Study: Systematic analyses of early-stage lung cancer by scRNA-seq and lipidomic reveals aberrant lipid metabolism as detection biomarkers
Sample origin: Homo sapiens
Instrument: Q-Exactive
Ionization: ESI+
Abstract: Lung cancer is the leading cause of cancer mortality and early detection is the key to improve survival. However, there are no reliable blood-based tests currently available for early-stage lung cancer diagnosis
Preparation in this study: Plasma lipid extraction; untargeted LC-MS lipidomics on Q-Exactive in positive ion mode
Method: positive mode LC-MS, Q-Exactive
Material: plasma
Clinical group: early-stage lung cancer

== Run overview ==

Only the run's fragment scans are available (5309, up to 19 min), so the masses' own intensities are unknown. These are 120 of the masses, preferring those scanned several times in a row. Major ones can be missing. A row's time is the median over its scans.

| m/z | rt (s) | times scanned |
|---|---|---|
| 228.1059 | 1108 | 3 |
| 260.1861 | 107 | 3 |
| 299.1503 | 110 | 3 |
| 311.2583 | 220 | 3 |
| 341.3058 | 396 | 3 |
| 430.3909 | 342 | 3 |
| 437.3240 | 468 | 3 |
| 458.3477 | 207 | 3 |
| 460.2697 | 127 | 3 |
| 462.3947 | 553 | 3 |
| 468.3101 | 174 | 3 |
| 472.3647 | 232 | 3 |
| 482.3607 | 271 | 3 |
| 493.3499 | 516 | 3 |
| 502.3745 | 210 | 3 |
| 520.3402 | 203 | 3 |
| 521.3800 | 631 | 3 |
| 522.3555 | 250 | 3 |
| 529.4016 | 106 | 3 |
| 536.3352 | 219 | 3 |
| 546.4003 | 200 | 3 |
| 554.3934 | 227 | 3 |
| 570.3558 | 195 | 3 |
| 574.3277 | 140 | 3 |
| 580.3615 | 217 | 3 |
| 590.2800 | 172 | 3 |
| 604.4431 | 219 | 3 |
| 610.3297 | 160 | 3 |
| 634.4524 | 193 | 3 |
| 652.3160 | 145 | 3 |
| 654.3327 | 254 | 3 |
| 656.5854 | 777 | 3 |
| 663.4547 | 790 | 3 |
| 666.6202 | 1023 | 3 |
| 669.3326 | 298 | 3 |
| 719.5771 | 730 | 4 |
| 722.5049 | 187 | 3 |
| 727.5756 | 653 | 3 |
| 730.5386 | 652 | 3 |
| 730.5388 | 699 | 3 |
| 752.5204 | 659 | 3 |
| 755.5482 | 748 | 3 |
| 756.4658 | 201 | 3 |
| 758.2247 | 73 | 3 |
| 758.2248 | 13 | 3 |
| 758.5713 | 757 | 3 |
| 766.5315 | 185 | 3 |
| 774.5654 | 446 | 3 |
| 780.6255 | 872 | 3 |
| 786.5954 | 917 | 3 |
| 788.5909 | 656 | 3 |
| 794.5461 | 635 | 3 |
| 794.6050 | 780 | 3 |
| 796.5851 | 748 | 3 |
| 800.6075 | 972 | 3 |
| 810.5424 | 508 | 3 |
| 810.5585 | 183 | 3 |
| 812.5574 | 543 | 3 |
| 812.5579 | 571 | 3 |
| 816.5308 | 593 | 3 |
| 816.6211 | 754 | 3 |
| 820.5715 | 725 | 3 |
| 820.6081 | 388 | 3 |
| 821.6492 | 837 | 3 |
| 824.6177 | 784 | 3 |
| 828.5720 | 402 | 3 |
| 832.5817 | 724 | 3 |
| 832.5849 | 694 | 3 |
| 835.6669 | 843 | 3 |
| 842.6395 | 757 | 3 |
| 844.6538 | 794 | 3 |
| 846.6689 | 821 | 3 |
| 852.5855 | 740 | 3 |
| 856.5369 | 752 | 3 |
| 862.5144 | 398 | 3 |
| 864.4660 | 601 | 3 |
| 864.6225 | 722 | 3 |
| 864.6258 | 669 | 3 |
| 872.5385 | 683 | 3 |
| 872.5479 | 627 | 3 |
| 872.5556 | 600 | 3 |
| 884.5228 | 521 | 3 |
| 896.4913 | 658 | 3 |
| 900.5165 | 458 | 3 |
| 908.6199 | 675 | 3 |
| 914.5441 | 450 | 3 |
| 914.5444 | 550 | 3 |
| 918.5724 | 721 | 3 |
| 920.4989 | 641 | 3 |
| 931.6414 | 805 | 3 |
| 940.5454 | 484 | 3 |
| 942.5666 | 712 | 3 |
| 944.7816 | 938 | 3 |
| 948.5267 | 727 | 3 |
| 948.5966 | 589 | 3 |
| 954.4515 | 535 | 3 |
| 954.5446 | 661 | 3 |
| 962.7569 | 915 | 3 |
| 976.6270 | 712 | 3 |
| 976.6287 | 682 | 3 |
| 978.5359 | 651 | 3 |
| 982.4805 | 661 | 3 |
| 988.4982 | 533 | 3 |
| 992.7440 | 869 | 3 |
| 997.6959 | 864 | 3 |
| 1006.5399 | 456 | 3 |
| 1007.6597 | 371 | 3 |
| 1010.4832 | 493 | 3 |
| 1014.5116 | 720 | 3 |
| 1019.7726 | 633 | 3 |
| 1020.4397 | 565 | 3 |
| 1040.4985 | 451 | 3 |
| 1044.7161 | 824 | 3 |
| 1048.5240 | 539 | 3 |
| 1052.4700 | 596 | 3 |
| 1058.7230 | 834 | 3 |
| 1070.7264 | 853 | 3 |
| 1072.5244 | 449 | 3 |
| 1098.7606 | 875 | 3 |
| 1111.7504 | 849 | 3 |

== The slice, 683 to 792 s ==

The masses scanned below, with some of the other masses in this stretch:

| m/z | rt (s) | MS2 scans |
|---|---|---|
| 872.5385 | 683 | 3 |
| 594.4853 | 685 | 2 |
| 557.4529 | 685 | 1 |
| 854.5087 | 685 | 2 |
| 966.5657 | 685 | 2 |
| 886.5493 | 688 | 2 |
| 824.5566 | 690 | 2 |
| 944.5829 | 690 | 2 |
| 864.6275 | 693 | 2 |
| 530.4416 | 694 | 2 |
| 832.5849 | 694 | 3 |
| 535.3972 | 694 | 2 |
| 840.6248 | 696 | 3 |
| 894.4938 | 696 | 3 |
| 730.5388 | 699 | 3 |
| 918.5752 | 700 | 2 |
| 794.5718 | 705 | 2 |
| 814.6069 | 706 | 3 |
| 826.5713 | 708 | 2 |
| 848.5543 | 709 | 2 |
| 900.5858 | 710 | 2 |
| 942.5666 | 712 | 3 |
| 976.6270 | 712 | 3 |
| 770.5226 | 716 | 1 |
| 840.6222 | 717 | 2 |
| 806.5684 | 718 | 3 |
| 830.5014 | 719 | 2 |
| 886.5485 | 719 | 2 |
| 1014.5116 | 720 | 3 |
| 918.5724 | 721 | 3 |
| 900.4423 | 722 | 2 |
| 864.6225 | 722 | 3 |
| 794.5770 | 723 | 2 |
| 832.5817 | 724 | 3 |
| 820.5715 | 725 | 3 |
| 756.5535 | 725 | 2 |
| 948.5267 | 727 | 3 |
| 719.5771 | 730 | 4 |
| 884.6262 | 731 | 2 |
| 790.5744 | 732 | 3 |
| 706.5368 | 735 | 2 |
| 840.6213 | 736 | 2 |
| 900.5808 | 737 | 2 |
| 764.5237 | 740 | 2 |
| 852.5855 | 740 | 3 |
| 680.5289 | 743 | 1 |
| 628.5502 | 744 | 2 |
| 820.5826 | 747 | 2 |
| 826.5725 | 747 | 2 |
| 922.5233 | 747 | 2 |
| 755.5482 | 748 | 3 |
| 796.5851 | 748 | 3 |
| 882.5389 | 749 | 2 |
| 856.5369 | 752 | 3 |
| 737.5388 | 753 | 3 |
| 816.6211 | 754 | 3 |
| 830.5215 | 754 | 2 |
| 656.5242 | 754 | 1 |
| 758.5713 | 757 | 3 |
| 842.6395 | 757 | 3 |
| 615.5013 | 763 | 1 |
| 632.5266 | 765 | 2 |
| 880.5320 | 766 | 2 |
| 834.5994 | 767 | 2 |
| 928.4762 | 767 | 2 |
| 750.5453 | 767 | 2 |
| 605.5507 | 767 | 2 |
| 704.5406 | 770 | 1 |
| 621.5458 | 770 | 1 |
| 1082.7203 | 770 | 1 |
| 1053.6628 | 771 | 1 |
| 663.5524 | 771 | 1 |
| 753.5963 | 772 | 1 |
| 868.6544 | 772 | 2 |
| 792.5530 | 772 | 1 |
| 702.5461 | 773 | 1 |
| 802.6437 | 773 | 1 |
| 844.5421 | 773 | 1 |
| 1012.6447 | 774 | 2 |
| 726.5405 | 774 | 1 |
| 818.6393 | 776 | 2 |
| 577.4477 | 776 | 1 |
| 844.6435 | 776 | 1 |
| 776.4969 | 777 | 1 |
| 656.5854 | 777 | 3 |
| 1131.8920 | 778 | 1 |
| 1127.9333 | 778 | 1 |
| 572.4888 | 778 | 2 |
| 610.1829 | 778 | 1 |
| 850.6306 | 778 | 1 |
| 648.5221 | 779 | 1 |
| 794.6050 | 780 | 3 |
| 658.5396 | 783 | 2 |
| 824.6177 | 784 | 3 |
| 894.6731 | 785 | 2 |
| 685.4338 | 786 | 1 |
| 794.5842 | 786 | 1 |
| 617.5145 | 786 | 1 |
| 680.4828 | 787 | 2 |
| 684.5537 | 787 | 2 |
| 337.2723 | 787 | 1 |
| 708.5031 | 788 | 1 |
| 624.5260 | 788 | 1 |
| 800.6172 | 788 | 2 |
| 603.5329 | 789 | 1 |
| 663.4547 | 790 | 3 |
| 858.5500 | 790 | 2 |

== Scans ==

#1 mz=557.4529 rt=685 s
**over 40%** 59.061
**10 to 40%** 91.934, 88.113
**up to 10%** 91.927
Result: Composition C31H61N2O6+; not identified further. Another ion of the same compound would help confirm this.
Annotated peaks:
  59.061 C2H7N2+
  88.113 C5H14N+

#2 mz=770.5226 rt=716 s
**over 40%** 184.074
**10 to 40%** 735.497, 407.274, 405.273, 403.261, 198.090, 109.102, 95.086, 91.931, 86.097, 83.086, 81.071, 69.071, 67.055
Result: Low-mass fragments fit 109.102 C8H13+, 95.086 C7H11+, 86.097 C5H12N+, 83.086 C6H11+, 81.071 C6H9+, 69.071 C5H9+, 67.055 C5H7+. No confident formula. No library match.

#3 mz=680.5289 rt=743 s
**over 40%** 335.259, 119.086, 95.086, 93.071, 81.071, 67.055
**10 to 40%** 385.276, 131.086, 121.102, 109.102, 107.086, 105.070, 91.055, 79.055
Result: [M+NH4]+ of DG 18:3_22:6, C43H66O5 (rule-based lipid annotation). Double-bond positions are not determined.
Annotated peaks:
  67.055 C5H7+
  79.055 C6H7+
  81.071 C6H9+
  91.055 C7H7+
  93.071 C7H9+
  95.086 C7H11+
  105.070 C8H9+
  107.086 C8H11+
  109.102 C8H13+
  119.086 C9H11+
  121.102 C9H13+
  131.086 C10H11+
  335.259 C21H35O3+
  385.276 C25H37O3+

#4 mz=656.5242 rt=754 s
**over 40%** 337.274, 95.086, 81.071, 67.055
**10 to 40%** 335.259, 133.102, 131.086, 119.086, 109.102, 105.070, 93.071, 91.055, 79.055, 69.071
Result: [M+NH4]+ of DG 38:7, C41H66O5 (rule-based lipid annotation).
Annotated peaks:
  67.055 C5H7+
  69.071 C5H9+
  79.055 C6H7+
  81.071 C6H9+
  91.055 C7H7+
  93.071 C7H9+
  95.086 C7H11+
  105.070 C8H9+
  109.102 C8H13+
  119.086 C9H11+
  131.086 C10H11+
  133.102 C10H13+
  335.259 C21H35O3+
  337.274 C21H37O3+

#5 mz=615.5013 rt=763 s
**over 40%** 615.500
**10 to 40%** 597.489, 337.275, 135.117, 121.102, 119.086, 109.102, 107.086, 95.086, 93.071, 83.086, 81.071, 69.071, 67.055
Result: Composition C39H67O5+; not identified further. Class: Glycerolipids.
Annotated peaks:
  67.055 C5H7+
  69.071 C5H9+
  81.071 C6H9+
  83.086 C6H11+
  93.071 C7H9+
  95.086 C7H11+
  107.086 C8H11+
  109.102 C8H13+
  119.086 C9H11+
  121.102 C9H13+
  135.117 C10H15+
  337.275 C21H37O3+
  597.489 C39H65O4+
  615.500 C39H67O5+ precursor

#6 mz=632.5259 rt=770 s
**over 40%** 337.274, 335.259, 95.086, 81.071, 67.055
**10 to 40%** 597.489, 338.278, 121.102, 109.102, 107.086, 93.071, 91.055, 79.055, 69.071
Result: diacylglycerol; DG 18:2_18:3; C39H66O5; [M+NH4]+.
Annotated peaks:
  67.055 C5H7+
  69.071 C5H9+
  79.055 C6H7+
  81.071 C6H9+
  91.055 C7H7+
  93.071 C7H9+
  95.086 C7H11+
  107.086 C8H11+
  109.102 C8H13+
  121.102 C9H13+
  335.259 C21H35O3+
  337.274 C21H37O3+
  597.489 C39H65O4+

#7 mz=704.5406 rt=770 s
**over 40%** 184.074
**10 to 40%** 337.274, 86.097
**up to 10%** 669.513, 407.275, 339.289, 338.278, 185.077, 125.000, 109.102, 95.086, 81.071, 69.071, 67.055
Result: Low-mass fragments fit 95.086 C7H11+, 86.097 C5H12N+, 81.071 C6H9+, 69.071 C5H9+, 67.055 C5H7+. No confident formula. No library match.

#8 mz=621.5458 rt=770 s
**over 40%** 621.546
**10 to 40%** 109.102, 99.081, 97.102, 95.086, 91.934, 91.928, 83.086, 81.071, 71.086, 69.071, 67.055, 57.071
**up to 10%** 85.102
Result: Best ion formula, uncertain: C39H73O5+.
Annotated peaks:
  57.071 C4H9+
  67.055 C5H7+
  69.071 C5H9+
  71.086 C5H11+
  81.071 C6H9+
  83.086 C6H11+
  85.102 C6H13+
  95.086 C7H11+
  97.102 C7H13+
  99.081 C6H11O+
  109.102 C8H13+
  621.546 C39H73O5+ precursor

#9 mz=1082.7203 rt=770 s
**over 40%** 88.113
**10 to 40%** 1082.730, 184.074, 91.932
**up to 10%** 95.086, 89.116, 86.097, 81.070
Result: Low-mass fragments fit 95.086 C7H11+, 88.113 C5H14N+, 81.070 C6H9+. No confident formula. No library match.

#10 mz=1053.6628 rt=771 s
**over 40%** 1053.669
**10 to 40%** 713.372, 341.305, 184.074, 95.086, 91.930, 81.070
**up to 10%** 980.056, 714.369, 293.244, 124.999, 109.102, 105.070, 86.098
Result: Low-mass fragments fit 105.070 C8H9+, 95.086 C7H11+, 86.098 C5H12N+, 81.070 C6H9+. No confident formula. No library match.

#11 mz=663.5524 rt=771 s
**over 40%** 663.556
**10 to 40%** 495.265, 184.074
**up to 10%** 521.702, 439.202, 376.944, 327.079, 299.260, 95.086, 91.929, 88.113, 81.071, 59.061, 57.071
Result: Low-mass fragments fit 95.086 C7H11+, 88.113 C5H14N+, 81.071 C6H9+, 59.061 C2H7N2+, 57.071 C4H9+. No confident formula. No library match.

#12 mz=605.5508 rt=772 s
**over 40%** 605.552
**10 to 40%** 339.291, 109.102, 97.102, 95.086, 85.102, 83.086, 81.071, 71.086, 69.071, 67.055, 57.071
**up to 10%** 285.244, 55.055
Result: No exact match. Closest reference: DG 34:1 ([M+H-H2O]+ 577.5190), shifted by +28.0313 (+C2H4). That gives C39H73O4+. Reads as C2H4 more (chain two carbons longer, or two methyls). Treat the relationship as a lead only.
Annotated peaks:
  55.055 C4H7+
  57.071 C4H9+
  67.055 C5H7+
  69.071 C5H9+
  71.086 C5H11+
  81.071 C6H9+
  83.086 C6H11+
  85.102 C6H13+
  95.086 C7H11+
  97.102 C7H13+
  109.102 C8H13+
  605.552 C39H73O4+ precursor

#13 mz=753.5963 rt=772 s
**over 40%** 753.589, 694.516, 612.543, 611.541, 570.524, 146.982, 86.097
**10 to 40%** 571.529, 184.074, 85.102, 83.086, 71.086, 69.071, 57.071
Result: A weak lead: SM 36:1;O2, C41H83N2O6P, [M+Na]+. This scan alone may not settle the call.
Annotated peaks:
  57.071 C4H9+
  69.071 C5H9+
  71.086 C5H11+
  83.086 C6H11+
  85.102 C6H13+
  86.097 C5H12N+
  612.543 C40H70NO3+
  694.516 C38H74NNaO6P+
  753.589 C41H83N2NaO6P+ precursor

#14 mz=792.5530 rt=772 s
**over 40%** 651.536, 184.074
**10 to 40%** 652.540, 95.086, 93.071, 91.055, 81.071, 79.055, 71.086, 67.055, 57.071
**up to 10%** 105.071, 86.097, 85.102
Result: Composition C45H79NO8P+; not identified further.
Annotated peaks:
  57.071 C4H9+
  67.055 C5H7+
  71.086 C5H11+
  79.055 C6H7+
  81.071 C6H9+
  85.102 C6H13+
  86.097 C5H12N+
  91.055 C7H7+
  93.071 C7H9+
  95.086 C7H11+
  105.071 C8H9+

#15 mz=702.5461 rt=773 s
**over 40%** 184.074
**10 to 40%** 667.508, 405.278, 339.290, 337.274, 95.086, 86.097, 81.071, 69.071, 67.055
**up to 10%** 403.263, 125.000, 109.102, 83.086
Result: Best ion formula, uncertain: C39H77NO7P+.
Annotated peaks:
  67.055 C5H7+
  69.071 C5H9+
  81.071 C6H9+
  83.086 C6H11+
  86.097 C5H12N+
  95.086 C7H11+
  109.102 C8H13+
  125.000 C2H6O4P+
  337.274 C21H37O3+
  339.290 C21H39O3+
  403.263 C21H40O5P+
  405.278 C21H42O5P+
  667.508 C39H72O6P+

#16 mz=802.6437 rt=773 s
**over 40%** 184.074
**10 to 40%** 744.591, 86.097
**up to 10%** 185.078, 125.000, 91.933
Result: A weak lead: SM 39:3;O3, C44H85N2O7P, [M+NH4]+.
Annotated peaks:
  86.097 C5H12N+
  744.591 C42H83NO7P+

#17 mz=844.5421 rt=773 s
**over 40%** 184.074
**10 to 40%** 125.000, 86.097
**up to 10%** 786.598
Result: A weak lead: PC 40:9;O, C48H78NO9P, [M+H]+.
Annotated peaks:
  86.097 C5H12N+
  125.000 C2H6O4P+

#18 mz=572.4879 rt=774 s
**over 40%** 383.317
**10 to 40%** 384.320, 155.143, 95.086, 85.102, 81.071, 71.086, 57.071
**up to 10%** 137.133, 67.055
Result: triacylglycerol; TG 30:0; C33H62O6; [M+NH4]+.
Annotated peaks:
  57.071 C4H9+
  67.055 C5H7+
  71.086 C5H11+
  81.071 C6H9+
  85.102 C6H13+
  95.086 C7H11+
  137.133 C10H17+
  155.143 C10H19O+
  383.317 C23H43O4+

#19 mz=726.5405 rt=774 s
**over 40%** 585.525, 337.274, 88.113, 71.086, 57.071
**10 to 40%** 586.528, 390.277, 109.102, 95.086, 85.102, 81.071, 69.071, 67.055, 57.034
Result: Probably PE O-36:4, C41H76NO7P, as [M+H]+.
Annotated peaks:
  57.034 C3H5O+
  57.071 C4H9+
  67.055 C5H7+
  69.071 C5H9+
  71.086 C5H11+
  81.071 C6H9+
  85.102 C6H13+
  88.113 C5H14N+
  95.086 C7H11+
  109.102 C8H13+
  337.274 C21H37O3+
  390.277 C20H41NO4P+
  585.525 C39H69O3+

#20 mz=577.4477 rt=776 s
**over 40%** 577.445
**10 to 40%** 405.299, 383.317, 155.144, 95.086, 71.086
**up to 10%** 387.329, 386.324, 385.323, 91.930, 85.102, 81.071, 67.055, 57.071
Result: Comes out with scan 18, and the two masses fit one molecule, C33H62O6, as [M+NH4]+ there and [M+Na]+ here. The ion is then C33H62NaO6+.
Annotated peaks:
  57.071 C4H9+
  67.055 C5H7+
  71.086 C5H11+
  81.071 C6H9+
  85.102 C6H13+
  95.086 C7H11+
  155.144 C10H19O+
  405.299 C23H42NaO4+
  577.445 C33H62NaO6+ precursor

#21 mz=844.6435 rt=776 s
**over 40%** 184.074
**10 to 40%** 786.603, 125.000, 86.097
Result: Best ion formula, uncertain: C47H91NO9P+.
Annotated peaks:
  86.097 C5H12N+
  125.000 C2H6O4P+
  786.603 C44H85NO8P+

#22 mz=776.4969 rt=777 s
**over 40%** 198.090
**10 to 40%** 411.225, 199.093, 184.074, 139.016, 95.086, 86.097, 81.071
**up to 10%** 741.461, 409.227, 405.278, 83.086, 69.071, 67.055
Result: Low-mass fragments fit 95.086 C7H11+, 86.097 C5H12N+, 83.086 C6H11+, 81.071 C6H9+, 69.071 C5H9+, 67.055 C5H7+. No confident formula. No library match.

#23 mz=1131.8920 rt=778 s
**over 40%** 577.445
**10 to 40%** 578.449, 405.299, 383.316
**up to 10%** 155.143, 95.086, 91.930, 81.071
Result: Appears at about the same time as scan 18, and the two masses fit one molecule, C33H62O6, as [M+NH4]+ there and [2M+Na]+ here. So this ion is probably C66H124NaO12+.

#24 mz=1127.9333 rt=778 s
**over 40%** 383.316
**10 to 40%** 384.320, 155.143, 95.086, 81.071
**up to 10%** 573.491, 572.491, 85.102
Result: Low-mass fragments fit 95.086 C7H11+, 85.102 C6H13+, 81.071 C6H9+. No confident formula. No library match.

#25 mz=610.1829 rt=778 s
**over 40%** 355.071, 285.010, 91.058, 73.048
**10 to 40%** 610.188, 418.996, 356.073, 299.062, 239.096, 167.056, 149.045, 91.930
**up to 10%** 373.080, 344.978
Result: Likely siloxane background ion.

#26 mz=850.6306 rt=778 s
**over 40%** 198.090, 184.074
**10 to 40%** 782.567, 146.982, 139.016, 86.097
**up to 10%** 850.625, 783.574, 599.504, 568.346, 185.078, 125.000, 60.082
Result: C49H89NO8P+; most likely C49H88NO8P as [M+H]+. No structure assigned.
Annotated peaks:
  60.082 C3H10N+
  86.097 C5H12N+
  125.000 C2H6O4P+
  139.016 C3H8O4P+
  198.090 C6H17NO4P+
  568.346 C30H51NO7P+
  783.574 C48H80O6P+

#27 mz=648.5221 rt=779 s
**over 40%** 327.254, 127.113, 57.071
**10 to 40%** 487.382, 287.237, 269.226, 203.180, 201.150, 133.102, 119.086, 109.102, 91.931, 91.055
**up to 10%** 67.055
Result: [M+NH4]+ of TG 36:4, C39H66O6 (rule-based lipid annotation). Only the total of carbons and double bonds is known.
Annotated peaks:
  57.071 C4H9+
  67.055 C5H7+
  91.055 C7H7+
  109.102 C8H13+
  119.086 C9H11+
  127.113 C8H15O+
  133.102 C10H13+
  201.150 C11H21O3+
  203.180 C15H23+
  269.226 C20H29+
  287.237 C20H31O+
  327.254 C19H35O4+
  487.382 C31H51O4+

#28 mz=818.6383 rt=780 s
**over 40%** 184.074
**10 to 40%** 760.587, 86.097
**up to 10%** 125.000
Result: Best ion formula, uncertain: C47H90NNaO6P+. Another ion of the same compound would help confirm this.
Annotated peaks:
  86.097 C5H12N+

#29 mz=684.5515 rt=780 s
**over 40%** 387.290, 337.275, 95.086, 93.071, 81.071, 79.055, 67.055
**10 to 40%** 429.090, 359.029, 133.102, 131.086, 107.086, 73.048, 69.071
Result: C43H74NO5+; most likely C43H70O5 as [M+NH4]+. No structure assigned. Class: Glycerolipids.
Annotated peaks:
  67.055 C5H7+
  69.071 C5H9+
  79.055 C6H7+
  81.071 C6H9+
  93.071 C7H9+
  95.086 C7H11+
  107.086 C8H11+
  131.086 C10H11+
  133.102 C10H13+
  337.275 C21H37O3+
  387.290 C25H39O3+

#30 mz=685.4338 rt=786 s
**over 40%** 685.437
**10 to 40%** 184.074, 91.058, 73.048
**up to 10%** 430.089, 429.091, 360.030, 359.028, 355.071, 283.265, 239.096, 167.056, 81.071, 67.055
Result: Likely siloxane background ion.

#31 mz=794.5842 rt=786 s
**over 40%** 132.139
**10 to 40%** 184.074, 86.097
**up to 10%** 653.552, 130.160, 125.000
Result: Low-mass fragments fit 132.139 C7H18NO+, 130.160 C8H20N+, 86.097 C5H12N+. No confident formula. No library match.

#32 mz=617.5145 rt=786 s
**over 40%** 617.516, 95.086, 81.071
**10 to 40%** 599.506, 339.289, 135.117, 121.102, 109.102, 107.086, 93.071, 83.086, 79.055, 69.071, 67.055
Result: Best ion formula, uncertain: C39H69O5+.
Annotated peaks:
  67.055 C5H7+
  69.071 C5H9+
  79.055 C6H7+
  81.071 C6H9+
  83.086 C6H11+
  93.071 C7H9+
  95.086 C7H11+
  107.086 C8H11+
  109.102 C8H13+
  121.102 C9H13+
  135.117 C10H15+
  339.289 C21H39O3+
  599.506 C39H67O4+
  617.516 C39H69O5+ precursor

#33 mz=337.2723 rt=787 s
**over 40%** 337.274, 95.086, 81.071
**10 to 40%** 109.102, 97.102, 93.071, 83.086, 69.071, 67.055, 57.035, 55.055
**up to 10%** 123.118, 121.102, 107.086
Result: Probably MG 18:2, C21H38O4, as [M+H-H2O]+.
Annotated peaks:
  55.055 C4H7+
  57.035 C3H5O+
  67.055 C5H7+
  69.071 C5H9+
  81.071 C6H9+
  83.086 C6H11+
  93.071 C7H9+
  95.086 C7H11+
  97.102 C7H13+
  107.086 C8H11+
  109.102 C8H13+
  121.102 C9H13+
  123.118 C9H15+
  337.274 C21H37O3+ precursor

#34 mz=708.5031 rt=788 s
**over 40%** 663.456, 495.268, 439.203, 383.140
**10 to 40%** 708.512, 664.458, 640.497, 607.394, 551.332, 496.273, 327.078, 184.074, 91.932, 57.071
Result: Low-mass fragments fit 57.071 C4H9+. No confident formula. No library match.

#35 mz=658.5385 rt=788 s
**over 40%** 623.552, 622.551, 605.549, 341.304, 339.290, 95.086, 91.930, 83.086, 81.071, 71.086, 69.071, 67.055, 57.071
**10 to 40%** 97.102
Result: Best ion formula, uncertain: C41H72NO5+.
Annotated peaks:
  57.071 C4H9+
  67.055 C5H7+
  69.071 C5H9+
  71.086 C5H11+
  81.071 C6H9+
  83.086 C6H11+
  95.086 C7H11+
  97.102 C7H13+
  339.290 C21H39O3+

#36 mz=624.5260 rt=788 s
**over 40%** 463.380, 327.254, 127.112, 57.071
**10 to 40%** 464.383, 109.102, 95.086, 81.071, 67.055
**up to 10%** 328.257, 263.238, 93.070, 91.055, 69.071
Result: C37H70NO6+; most likely C37H66O6 as [M+NH4]+. No structure assigned.
Annotated peaks:
  57.071 C4H9+
  67.055 C5H7+
  69.071 C5H9+
  81.071 C6H9+
  91.055 C7H7+
  93.070 C7H9+
  95.086 C7H11+
  109.102 C8H13+
  127.112 C8H15O+
  263.238 C18H31O+
  327.254 C19H35O4+
  463.380 C29H51O4+

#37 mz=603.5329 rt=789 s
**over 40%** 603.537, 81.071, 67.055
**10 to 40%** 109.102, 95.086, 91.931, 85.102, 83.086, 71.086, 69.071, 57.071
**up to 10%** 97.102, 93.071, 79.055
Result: Best ion formula, uncertain: C39H71O4+.
Annotated peaks:
  57.071 C4H9+
  67.055 C5H7+
  69.071 C5H9+
  71.086 C5H11+
  79.055 C6H7+
  81.071 C6H9+
  83.086 C6H11+
  85.102 C6H13+
  93.071 C7H9+
  95.086 C7H11+
  97.102 C7H13+
  109.102 C8H13+
  603.537 C39H71O4+ precursor

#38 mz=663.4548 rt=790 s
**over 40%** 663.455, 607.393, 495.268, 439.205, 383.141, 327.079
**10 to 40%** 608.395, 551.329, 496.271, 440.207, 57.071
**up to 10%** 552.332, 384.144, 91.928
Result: Level 2: Tris(2,4-di-tert-butylphenyl)phosphate | C42H63O4P | [M+H]+ | CC(C)(C)c1ccc(OP(=O)(Oc2ccc(C(C)(C)C)cc2C(C)(C)C)Oc2ccc(C(C)(C)C)cc2C(C)(C)C)c(C(C)(C)C)c1.
Annotated peaks:
  327.079 C18H16O4P+
  383.141 C22H24O4P+
  439.205 C26H32O4P+
  495.268 C30H40O4P+
  551.329 C34H48O4P+
  607.393 C38H56O4P+
  663.455 C42H64O4P+ precursor

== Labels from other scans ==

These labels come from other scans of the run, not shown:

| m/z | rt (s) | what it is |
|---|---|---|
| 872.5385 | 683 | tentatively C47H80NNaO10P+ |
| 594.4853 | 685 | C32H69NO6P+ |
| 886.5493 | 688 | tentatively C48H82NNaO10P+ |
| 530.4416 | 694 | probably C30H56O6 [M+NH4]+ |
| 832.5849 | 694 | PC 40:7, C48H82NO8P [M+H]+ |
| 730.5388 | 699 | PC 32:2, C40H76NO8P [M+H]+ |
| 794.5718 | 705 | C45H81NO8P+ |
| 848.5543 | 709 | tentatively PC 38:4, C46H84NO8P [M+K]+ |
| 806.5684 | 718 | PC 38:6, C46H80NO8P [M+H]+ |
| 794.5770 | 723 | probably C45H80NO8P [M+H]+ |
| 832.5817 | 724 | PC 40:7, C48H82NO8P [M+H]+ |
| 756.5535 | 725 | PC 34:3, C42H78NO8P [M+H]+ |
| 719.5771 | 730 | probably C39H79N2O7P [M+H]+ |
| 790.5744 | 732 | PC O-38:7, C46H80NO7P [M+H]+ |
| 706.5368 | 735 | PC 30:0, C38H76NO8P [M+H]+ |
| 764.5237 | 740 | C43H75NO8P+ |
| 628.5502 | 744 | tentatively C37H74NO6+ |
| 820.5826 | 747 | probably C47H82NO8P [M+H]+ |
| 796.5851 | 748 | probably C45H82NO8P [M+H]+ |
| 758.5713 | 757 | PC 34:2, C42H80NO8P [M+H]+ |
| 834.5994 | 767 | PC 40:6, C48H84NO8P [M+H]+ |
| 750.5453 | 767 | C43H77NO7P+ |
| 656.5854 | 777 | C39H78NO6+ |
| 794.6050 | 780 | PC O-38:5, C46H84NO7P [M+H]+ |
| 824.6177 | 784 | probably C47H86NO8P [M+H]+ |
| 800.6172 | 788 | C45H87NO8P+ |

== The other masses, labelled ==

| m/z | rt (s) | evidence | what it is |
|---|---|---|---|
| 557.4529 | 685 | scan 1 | probably C31H61N2O6+ |
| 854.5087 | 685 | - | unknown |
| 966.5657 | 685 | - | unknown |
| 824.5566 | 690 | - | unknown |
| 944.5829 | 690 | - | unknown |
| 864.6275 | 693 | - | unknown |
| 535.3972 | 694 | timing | probably [M+Na]+ of the molecule that gives 530.4416 (C30H56O6) |
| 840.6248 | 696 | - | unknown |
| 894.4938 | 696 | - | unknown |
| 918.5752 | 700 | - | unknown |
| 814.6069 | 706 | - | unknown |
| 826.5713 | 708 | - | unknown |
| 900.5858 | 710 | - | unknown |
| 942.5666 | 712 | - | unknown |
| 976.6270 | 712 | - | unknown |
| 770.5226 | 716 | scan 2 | unknown |
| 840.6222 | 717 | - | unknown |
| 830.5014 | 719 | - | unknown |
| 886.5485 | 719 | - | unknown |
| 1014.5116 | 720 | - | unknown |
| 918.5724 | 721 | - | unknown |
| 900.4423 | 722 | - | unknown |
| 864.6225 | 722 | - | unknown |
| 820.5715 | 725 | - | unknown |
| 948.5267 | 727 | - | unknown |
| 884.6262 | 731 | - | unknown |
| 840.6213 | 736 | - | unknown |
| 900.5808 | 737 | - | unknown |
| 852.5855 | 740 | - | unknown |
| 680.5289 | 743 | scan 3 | DG 18:3_22:6, C43H66O5 [M+NH4]+ |
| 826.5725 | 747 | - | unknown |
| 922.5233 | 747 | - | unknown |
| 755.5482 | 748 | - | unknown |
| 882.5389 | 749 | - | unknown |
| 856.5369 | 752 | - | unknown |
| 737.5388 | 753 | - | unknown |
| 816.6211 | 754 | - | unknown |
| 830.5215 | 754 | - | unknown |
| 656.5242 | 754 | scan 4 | DG 38:7, C41H66O5 [M+NH4]+ |
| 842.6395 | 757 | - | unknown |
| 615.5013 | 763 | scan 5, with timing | probably [M+H]+ of the molecule that gives 632.5266 (DG 18:2_18:3) |
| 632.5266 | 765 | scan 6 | DG 18:2_18:3, C39H66O5 [M+NH4]+ |
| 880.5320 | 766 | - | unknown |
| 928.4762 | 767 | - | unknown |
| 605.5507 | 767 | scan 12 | C39H73O4+ |
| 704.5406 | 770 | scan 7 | unknown |
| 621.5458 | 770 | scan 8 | tentatively C39H73O5+ |
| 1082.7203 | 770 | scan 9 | unknown |
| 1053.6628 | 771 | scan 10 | unknown |
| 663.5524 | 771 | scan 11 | unknown |
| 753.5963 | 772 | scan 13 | tentatively SM 36:1;O2, C41H83N2O6P [M+Na]+ |
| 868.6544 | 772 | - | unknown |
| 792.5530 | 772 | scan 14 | C45H79NO8P+ |
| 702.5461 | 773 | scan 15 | tentatively C39H77NO7P+ |
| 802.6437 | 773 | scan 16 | tentatively SM 39:3;O3, C44H85N2O7P [M+NH4]+ |
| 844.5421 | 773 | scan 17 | tentatively PC 40:9;O, C48H78NO9P [M+H]+ |
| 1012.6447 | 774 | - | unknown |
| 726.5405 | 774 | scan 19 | likely PE O-36:4, C41H76NO7P [M+H]+ |
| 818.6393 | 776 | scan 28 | tentatively C47H90NNaO6P+ |
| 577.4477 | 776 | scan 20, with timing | probably [M+Na]+ of the molecule that gives 572.4888 (TG 30:0) |
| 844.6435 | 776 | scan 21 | tentatively C47H91NO9P+ |
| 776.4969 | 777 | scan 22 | unknown |
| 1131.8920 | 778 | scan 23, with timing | probably [2M+Na]+ of the molecule that gives 572.4888 (TG 30:0) |
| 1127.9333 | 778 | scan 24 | unknown |
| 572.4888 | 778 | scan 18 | TG 30:0, C33H62O6 [M+NH4]+ |
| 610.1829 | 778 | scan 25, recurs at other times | probably a siloxane background ion (perhaps background, or a peak's tail) |
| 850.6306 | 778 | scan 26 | probably C49H88NO8P [M+H]+ |
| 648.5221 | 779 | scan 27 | TG 36:4, C39H66O6 [M+NH4]+ |
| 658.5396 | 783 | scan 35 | tentatively C41H72NO5+ |
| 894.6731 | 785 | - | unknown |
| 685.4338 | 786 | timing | probably [M+Na]+ of the molecule that gives 663.4547 (putatively Tris(2,4-di-tert-butylphenyl)phosphate), usually a lab contaminant |
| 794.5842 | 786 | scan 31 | unknown |
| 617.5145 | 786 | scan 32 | tentatively C39H69O5+ |
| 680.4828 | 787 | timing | probably [M+NH4]+ of the molecule that gives 663.4547 (putatively Tris(2,4-di-tert-butylphenyl)phosphate), usually a lab contaminant |
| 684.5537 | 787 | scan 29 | probably C43H70O5 [M+NH4]+ |
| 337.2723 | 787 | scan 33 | likely MG 18:2, C21H38O4 [M+H-H2O]+ |
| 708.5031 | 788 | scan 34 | unknown |
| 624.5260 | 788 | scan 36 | probably C37H66O6 [M+NH4]+ |
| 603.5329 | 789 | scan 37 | tentatively C39H71O4+ |
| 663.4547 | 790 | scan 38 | putatively Tris(2,4-di-tert-butylphenyl)phosphate, C42H63O4P [M+H]+, usually a lab contaminant |
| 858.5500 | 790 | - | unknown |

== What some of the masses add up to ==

- At 694 s, 2 masses probably come from one molecule, C30H56O6: 530.4416 [M+NH4]+ and 535.3972 [M+Na]+.
- At 765 s, 2 masses probably come from one molecule, DG 18:2_18:3 (C39H66O5): 632.5266 [M+NH4]+ and 615.5013 [M+H]+.
- At 778 s, 3 masses probably come from one molecule, TG 30:0 (C33H62O6): 572.4888 [M+NH4]+, 577.4477 [M+Na]+ and 1131.8920 [2M+Na]+.
- At 790 s, 3 masses probably come from one molecule, putatively Tris(2,4-di-tert-butylphenyl)phosphate (C42H63O4P), usually a lab contaminant: 663.4547 [M+H]+, 685.4338 [M+Na]+ and 680.4828 [M+NH4]+.